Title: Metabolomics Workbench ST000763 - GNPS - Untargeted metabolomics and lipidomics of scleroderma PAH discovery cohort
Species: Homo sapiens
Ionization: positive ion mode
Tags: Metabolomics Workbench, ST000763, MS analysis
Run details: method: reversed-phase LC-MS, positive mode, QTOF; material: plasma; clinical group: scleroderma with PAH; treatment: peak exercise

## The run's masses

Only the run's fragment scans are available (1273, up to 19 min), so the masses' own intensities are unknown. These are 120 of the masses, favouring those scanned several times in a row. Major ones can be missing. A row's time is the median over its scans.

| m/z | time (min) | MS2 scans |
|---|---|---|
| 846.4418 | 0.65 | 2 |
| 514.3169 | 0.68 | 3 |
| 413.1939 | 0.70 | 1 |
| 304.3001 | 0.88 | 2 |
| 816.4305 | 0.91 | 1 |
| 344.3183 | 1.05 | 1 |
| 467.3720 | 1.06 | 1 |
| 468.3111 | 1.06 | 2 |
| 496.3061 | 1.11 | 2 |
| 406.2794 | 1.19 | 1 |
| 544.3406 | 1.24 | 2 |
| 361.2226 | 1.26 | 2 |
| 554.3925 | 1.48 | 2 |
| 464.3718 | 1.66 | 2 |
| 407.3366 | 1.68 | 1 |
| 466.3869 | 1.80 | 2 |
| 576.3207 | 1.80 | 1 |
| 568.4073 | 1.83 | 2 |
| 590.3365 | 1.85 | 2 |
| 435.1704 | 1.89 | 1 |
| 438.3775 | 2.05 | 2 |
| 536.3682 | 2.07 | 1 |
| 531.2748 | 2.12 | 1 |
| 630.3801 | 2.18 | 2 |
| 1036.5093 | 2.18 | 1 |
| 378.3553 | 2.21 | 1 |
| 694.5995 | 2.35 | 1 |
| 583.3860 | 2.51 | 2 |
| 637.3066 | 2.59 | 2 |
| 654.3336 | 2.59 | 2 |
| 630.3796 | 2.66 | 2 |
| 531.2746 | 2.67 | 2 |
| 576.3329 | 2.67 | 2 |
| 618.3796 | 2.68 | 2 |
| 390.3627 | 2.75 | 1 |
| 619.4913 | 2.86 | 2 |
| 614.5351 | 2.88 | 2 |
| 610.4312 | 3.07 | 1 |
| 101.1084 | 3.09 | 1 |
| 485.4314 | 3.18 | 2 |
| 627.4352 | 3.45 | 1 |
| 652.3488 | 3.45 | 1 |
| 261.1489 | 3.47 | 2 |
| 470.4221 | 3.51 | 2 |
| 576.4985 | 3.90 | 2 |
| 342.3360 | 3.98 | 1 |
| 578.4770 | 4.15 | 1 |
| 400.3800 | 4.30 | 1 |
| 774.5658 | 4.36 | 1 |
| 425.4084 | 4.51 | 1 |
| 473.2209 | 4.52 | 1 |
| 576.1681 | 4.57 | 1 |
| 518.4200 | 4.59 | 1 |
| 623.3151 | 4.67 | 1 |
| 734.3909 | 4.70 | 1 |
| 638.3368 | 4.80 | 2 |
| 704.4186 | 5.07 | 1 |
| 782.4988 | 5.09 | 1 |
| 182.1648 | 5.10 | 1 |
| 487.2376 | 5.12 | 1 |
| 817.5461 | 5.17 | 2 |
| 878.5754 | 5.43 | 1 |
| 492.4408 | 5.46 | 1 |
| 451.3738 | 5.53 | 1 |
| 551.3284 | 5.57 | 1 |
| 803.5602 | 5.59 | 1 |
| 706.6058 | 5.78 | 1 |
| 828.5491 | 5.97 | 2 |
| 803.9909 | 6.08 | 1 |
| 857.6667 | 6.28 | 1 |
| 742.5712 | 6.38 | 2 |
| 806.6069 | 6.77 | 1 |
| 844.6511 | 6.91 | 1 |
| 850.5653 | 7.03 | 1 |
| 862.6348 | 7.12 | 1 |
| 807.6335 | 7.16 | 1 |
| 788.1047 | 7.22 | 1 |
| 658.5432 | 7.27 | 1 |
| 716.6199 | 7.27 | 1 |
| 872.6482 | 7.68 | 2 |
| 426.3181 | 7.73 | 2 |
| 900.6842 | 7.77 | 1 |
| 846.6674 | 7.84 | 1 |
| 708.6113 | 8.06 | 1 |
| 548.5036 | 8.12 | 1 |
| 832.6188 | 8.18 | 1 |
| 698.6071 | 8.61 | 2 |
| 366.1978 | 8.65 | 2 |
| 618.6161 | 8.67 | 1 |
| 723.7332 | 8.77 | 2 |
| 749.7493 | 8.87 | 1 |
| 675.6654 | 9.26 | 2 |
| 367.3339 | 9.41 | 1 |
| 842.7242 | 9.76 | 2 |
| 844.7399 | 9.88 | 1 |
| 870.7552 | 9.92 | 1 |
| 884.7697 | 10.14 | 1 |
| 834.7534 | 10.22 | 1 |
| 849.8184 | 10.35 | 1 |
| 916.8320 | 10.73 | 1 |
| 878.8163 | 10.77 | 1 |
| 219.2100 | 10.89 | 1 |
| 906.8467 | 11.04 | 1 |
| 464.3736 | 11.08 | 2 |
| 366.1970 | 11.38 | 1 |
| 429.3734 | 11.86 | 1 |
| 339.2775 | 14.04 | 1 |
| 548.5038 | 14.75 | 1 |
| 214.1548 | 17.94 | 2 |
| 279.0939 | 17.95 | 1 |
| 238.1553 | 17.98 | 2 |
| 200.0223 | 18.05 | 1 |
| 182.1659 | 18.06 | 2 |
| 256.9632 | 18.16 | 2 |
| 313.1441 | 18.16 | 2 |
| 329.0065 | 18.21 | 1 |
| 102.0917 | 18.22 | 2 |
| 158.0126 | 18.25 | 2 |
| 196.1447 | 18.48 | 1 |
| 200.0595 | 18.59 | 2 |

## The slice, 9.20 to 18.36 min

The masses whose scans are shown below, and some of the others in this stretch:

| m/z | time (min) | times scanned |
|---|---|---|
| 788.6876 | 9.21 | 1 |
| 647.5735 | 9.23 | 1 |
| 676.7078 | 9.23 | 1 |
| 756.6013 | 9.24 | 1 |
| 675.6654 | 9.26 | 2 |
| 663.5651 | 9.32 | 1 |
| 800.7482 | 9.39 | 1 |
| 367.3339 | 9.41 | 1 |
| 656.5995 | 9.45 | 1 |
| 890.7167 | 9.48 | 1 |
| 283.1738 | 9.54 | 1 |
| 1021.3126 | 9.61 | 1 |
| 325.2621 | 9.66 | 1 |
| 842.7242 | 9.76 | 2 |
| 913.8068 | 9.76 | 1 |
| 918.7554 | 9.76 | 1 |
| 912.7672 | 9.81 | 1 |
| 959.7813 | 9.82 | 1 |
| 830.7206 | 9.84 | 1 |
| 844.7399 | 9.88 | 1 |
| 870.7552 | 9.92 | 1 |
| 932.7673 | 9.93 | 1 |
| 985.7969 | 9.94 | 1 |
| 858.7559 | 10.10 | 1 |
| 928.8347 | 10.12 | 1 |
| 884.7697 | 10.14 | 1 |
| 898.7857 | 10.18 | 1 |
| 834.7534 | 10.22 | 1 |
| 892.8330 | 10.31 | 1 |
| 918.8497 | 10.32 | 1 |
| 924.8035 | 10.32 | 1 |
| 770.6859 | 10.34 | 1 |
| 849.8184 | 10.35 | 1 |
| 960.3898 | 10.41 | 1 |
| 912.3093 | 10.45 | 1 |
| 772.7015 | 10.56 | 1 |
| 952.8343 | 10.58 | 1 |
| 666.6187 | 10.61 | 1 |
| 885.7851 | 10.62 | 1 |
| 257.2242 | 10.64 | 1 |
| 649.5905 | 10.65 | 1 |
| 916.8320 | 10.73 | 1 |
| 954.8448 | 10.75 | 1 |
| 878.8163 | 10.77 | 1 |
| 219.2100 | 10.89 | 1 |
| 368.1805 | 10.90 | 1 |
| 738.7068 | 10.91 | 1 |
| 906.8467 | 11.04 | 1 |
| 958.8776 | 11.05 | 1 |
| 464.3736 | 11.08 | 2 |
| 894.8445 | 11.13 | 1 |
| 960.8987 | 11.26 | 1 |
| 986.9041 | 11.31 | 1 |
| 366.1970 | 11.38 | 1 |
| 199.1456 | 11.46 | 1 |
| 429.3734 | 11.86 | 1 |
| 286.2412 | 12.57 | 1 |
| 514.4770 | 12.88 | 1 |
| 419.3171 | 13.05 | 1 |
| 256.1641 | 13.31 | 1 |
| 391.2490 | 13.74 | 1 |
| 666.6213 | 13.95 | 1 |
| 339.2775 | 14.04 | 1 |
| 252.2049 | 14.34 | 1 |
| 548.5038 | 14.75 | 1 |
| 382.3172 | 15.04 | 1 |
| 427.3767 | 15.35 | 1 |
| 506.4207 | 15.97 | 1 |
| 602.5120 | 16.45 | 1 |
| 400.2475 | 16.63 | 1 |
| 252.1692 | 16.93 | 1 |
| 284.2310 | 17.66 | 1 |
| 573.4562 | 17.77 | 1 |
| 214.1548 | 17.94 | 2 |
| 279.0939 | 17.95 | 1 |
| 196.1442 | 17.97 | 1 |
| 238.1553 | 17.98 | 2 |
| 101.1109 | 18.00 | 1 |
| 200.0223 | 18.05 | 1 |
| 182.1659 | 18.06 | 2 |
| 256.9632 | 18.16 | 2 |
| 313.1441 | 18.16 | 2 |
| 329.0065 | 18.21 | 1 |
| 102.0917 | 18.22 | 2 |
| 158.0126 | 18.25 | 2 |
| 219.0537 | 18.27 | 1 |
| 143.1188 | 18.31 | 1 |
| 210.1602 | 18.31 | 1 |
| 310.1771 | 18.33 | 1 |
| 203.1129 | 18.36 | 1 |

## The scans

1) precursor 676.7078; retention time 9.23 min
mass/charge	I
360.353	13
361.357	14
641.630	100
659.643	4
Likely inorganic or metal-containing ion.

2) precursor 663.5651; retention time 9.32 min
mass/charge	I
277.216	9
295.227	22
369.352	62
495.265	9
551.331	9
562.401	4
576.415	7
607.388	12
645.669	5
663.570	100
C45H75O3+; most likely C45H74O3 as [M+H]+. No structure assigned.
Peak formulas, by exact mass:
- 277.216 = C18H29O2+
- 295.227 = C18H31O3+
- 369.352 = C27H45+
- 663.570 = C45H75O3+ precursor

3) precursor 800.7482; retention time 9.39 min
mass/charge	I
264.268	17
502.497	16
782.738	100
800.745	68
C52H98NO4+; most likely C52H97NO4 as [M+H]+. No structure assigned.
Chance of each structure for C52H97NO4 [M+H]+:
- CCCCCC=CCC=CCCCCCCCC(=O)OCC(NC(=O)CCCCCCCCCCCCCCC)C(O)C=CCCCCCCCCCCCCC (in silico) 18%
- other 82%
Peak formulas, by exact mass:
- 264.268 = C18H34N+
- 502.497 = C34H64NO+
- 782.738 = C52H96NO3+
- 800.745 = C52H98NO4+ precursor

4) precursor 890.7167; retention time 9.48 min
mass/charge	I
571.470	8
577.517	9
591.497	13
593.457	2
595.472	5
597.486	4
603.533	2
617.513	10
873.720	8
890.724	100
Ion formula C57H96NO6+; adduct and structure open.
Peak formulas, by exact mass:
- 571.470 = C37H63O4+
- 577.517 = C37H69O4+
- 591.497 = C37H67O5+
- 593.457 = C39H61O4+
- 595.472 = C39H63O4+
- 597.486 = C39H65O4+
- 603.533 = C39H71O4+
- 617.513 = C39H69O5+
- 873.720 = C57H95NO5+•
- 890.724 = C57H96NO6+ precursor

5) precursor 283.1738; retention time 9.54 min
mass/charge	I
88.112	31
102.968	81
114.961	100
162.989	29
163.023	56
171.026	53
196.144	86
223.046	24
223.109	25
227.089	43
By mass alone: 88.112 C5H14N+.

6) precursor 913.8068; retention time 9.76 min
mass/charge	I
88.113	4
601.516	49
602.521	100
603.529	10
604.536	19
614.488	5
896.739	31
Ion formula C58H106NO6+; adduct and structure open. The selected precursor is its M+1 isotope peak.

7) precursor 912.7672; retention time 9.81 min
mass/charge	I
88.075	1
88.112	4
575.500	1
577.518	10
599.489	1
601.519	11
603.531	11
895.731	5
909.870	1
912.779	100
Ion formula C57H102NO7+; adduct and structure open. Class: Glycerolipids.
Peak formulas, by exact mass:
- 577.518 = C37H69O4+
- 599.489 = C35H67O7+
- 601.519 = C39H69O4+

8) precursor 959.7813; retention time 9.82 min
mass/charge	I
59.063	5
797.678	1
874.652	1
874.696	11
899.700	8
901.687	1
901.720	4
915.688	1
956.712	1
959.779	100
Ion formula C61H103N2O6+; adduct and structure open. This ion alone may not settle the call.
Peak formulas, by exact mass:
- 874.696 = C56H92NO6+
- 899.700 = C58H93NO6+•
- 901.720 = C58H95NO6+•
- 959.779 = C61H103N2O6+ precursor

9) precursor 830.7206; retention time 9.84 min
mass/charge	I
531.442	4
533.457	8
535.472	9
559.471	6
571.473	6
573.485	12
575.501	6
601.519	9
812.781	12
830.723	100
Ion formula C52H96NO6+; adduct and structure open. Class: Glycerolipids.
Peak formulas, by exact mass:
- 531.442 = C34H59O4+
- 533.457 = C34H61O4+
- 535.472 = C34H63O4+
- 559.471 = C36H63O4+
- 571.473 = C37H63O4+
- 573.485 = C37H65O4+
- 575.501 = C37H67O4+
- 601.519 = C39H69O4+
- 830.723 = C52H96NO6+ precursor

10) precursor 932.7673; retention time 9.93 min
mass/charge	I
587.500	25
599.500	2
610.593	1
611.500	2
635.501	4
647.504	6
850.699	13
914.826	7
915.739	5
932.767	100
Lipid: TG 57:9 (C60H98O6, [M+NH4]+).
Peak formulas, by exact mass:
- 610.593 = C42H76NO+
- 611.500 = C40H67O4+
- 635.501 = C42H67O4+
- 647.504 = C43H67O4+
- 915.739 = C60H99O6+
- 932.767 = C60H102NO6+ precursor

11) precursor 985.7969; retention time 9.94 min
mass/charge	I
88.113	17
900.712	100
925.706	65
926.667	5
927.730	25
Best ion formula, uncertain: C63H105N2O6+. This ion alone may not settle the call.
Peak formulas, by exact mass:
- 88.113 = C5H14N+
- 900.712 = C58H94NO6+
- 927.730 = C60H97NO6+•

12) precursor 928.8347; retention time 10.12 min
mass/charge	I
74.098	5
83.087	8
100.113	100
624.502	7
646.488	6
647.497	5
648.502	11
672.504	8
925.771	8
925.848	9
Best ion formula, uncertain: C59H110NO6+. This scan alone may not settle the call.

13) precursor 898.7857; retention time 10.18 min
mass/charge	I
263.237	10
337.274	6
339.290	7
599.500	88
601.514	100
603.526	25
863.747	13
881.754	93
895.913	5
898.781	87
Ion formula C57H104NO6+; adduct and structure open.

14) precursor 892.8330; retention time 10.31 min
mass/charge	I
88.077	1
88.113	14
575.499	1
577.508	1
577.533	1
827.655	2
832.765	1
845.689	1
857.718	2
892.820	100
Best ion formula, uncertain: C56H110NO6+. This scan alone may not settle the call.

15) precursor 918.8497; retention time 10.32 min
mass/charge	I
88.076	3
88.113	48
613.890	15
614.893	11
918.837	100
Best ion formula, uncertain: C58H112NO6+.

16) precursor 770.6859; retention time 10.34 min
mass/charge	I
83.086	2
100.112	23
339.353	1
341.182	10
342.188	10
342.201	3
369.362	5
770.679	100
By mass alone: 100.112 C6H14N+, 83.086 C6H11+.

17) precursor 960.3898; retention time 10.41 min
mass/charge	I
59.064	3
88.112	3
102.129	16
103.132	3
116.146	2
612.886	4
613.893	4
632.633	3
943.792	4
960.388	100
By mass alone: 88.112 C5H14N+.

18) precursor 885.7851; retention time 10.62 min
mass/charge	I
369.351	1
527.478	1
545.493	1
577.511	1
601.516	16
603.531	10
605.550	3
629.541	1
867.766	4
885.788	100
Best ion formula, uncertain: C57H105O6+.
Peak formulas, by exact mass:
- 369.351 = C27H45+
- 545.493 = C36H65O3+
- 601.516 = C39H69O4+
- 603.531 = C39H71O4+
- 605.550 = C39H73O4+
- 885.788 = C57H105O6+ precursor

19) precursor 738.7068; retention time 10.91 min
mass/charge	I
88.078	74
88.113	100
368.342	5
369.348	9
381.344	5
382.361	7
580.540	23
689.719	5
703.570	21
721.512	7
Best ion formula, uncertain: C50H92NO2+. This scan alone may not settle the call.

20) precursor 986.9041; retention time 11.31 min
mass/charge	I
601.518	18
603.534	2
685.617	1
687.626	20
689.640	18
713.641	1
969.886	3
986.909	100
Best ion formula, uncertain: C63H120NO6+.
Peak formulas, by exact mass:
- 601.518 = C39H69O4+
- 603.534 = C39H71O4+
- 685.617 = C45H81O4+
- 687.626 = C45H83O4+
- 713.641 = C47H85O4+
- 969.886 = C63H117O6+
- 986.909 = C63H120NO6+ precursor

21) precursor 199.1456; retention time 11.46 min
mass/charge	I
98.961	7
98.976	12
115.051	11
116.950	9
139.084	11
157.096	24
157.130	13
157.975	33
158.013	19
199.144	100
Not annotated.

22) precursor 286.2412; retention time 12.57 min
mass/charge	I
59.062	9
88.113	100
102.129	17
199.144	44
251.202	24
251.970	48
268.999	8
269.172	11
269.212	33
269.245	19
Unknown.

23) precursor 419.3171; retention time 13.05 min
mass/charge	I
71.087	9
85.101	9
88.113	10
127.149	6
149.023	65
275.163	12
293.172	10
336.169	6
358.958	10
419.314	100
C26H43O4+; most likely C26H42O4 as [M+H]+. No structure assigned. Class: Benzene and substituted derivatives.
Peak formulas, by exact mass:
- 85.101 = C6H13+
- 127.149 = C9H19+
- 149.023 = C8H5O3+
- 275.163 = C17H23O3+
- 419.314 = C26H43O4+ precursor

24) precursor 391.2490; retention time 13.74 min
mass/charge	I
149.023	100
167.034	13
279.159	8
Ranked ion formulas (unconfirmed): C23H35O5+, score 0.70. Top candidate: [M+H]+ of C23H34O5. If C23H35O5+: peaks explained: 279.159 C16H23O4+, 167.034 C8H7O4+, 149.023 C8H5O3+.

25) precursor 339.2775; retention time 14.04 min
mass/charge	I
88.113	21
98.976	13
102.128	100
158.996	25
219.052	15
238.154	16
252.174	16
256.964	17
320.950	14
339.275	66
By mass alone: 102.128 C6H16N+.

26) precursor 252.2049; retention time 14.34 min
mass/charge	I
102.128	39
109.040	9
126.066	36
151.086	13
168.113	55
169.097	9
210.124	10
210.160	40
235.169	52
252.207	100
By mass alone: 168.113 C8H14N3O+, 126.066 C5H8N3O+, 102.128 C6H16N+.

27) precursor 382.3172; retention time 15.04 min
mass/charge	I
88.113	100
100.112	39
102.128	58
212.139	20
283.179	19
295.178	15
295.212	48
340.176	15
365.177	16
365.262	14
By mass alone: 102.128 C6H16N+, 100.112 C6H14N+.

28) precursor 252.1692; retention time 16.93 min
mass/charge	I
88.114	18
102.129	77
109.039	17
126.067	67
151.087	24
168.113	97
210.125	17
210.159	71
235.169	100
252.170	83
Precursor loses C2H2O to 210.159. By mass alone: 168.113 C8H14N3O+, 109.039 C5H5N2O+, 102.129 C6H16N+. Ranked ion formulas (unconfirmed): C13H22N3O2+, score 0.14.

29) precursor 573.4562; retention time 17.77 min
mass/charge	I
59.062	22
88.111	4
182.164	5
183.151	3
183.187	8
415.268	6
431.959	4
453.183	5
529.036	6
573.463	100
By mass alone: 88.111 C5H14N+.

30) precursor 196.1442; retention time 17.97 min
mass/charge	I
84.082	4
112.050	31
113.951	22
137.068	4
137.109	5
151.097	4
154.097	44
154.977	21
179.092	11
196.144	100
Best ion formula, uncertain: C10H18N3O+. This ion alone may not settle the call.
Peak formulas, by exact mass:
- 112.050 = C4H6N3O+
- 154.097 = C7H12N3O+
- 196.144 = C10H18N3O+ precursor

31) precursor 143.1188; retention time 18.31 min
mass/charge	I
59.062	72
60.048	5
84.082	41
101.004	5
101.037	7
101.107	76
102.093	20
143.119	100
C7H15N2O+; most likely C7H14N2O as [M+H]+. No structure assigned.
Peak formulas, by exact mass:
- 84.082 = C5H10N+
- 101.107 = C5H13N2+
- 143.119 = C7H15N2O+ precursor

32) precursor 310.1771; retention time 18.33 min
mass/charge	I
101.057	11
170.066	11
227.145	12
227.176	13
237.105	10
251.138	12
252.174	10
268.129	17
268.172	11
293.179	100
Not annotated.

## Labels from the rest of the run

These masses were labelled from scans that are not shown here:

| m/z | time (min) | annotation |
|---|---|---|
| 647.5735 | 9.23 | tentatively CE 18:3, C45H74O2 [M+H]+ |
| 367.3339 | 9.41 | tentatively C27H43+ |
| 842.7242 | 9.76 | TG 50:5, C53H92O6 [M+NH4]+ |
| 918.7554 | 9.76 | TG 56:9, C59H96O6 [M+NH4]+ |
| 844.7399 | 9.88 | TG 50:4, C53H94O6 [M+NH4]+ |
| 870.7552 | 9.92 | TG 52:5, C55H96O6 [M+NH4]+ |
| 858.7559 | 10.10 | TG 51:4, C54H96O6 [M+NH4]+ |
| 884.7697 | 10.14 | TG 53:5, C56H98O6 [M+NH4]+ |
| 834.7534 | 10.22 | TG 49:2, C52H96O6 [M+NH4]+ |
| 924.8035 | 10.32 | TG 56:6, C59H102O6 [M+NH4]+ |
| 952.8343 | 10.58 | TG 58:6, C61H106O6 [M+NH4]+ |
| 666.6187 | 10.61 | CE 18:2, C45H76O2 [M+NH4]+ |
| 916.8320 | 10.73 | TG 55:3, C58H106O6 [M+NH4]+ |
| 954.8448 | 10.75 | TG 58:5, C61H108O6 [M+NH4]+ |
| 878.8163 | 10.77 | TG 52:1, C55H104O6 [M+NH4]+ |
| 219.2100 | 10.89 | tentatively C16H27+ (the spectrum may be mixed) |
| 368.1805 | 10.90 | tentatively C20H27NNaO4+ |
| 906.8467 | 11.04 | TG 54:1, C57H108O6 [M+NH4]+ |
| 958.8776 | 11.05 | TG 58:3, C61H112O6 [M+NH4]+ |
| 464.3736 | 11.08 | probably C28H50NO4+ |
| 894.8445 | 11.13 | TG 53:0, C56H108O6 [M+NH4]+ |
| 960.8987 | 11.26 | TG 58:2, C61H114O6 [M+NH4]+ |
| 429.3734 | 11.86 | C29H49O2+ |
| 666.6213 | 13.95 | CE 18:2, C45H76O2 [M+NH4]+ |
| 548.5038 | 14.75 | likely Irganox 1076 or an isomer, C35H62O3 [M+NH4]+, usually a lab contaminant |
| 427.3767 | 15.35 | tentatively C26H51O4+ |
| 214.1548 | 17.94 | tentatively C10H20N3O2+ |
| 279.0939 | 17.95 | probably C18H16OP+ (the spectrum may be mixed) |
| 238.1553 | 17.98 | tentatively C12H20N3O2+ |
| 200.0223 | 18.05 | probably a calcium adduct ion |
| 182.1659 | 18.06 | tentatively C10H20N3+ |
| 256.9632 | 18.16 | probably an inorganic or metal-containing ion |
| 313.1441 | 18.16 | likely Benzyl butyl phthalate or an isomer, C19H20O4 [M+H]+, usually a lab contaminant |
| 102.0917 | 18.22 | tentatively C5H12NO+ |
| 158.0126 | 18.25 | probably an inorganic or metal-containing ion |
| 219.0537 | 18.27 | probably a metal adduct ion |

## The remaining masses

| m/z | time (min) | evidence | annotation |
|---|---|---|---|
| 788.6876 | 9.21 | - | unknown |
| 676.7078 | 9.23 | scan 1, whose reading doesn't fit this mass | unknown |
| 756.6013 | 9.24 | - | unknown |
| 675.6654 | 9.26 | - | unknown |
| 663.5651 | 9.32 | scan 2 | probably C45H74O3 [M+H]+ |
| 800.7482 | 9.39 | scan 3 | probably C52H97NO4 [M+H]+ |
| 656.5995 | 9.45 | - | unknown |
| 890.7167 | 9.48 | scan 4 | C57H96NO6+ |
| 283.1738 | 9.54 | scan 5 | unknown |
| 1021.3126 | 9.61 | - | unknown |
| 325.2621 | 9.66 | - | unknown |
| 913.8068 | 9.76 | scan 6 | perhaps an isotope peak of C58H106NO6+ |
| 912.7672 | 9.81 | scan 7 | C57H102NO7+ |
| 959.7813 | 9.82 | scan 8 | probably C61H103N2O6+ |
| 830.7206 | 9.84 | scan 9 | C52H96NO6+ |
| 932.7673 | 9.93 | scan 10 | TG 57:9, C60H98O6 [M+NH4]+ |
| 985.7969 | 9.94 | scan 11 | tentatively C63H105N2O6+ |
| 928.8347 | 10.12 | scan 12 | tentatively C59H110NO6+ |
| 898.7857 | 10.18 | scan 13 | probably C57H104NO6+ |
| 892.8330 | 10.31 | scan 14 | tentatively C56H110NO6+ |
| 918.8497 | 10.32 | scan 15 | tentatively C58H112NO6+ |
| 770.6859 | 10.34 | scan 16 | unknown |
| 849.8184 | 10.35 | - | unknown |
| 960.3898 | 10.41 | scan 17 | unknown |
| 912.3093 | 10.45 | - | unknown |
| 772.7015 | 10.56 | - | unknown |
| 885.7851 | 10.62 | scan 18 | tentatively C57H105O6+ |
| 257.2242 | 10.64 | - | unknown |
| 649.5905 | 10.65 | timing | probably [M+H]+ of the molecule that gives 666.6187 (CE 18:2) |
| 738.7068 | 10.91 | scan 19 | tentatively C50H92NO2+ |
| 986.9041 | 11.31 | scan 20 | tentatively C63H120NO6+ |
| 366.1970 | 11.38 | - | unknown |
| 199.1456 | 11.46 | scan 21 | unknown |
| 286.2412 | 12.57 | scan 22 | unknown |
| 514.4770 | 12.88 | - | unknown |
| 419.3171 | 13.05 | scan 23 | probably C26H42O4 [M+H]+ |
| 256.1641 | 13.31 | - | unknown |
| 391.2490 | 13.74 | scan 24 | unknown |
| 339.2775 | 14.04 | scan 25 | unknown |
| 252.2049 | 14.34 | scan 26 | unknown |
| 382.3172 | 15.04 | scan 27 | unknown |
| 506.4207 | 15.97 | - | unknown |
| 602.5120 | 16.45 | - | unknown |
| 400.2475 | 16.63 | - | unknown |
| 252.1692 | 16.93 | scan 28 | unknown |
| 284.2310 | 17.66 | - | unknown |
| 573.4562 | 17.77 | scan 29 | unknown |
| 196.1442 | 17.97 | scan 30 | tentatively C10H18N3O+ |
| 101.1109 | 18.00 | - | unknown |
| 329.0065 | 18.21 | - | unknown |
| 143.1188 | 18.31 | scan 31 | probably C7H14N2O [M+H]+ |
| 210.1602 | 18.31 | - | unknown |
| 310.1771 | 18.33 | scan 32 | unknown |
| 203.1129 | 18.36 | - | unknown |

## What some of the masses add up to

- At 10.61 min, 2 masses probably come from one molecule, CE 18:2 (C45H76O2): 666.6187 [M+NH4]+ and 649.5905 [M+H]+.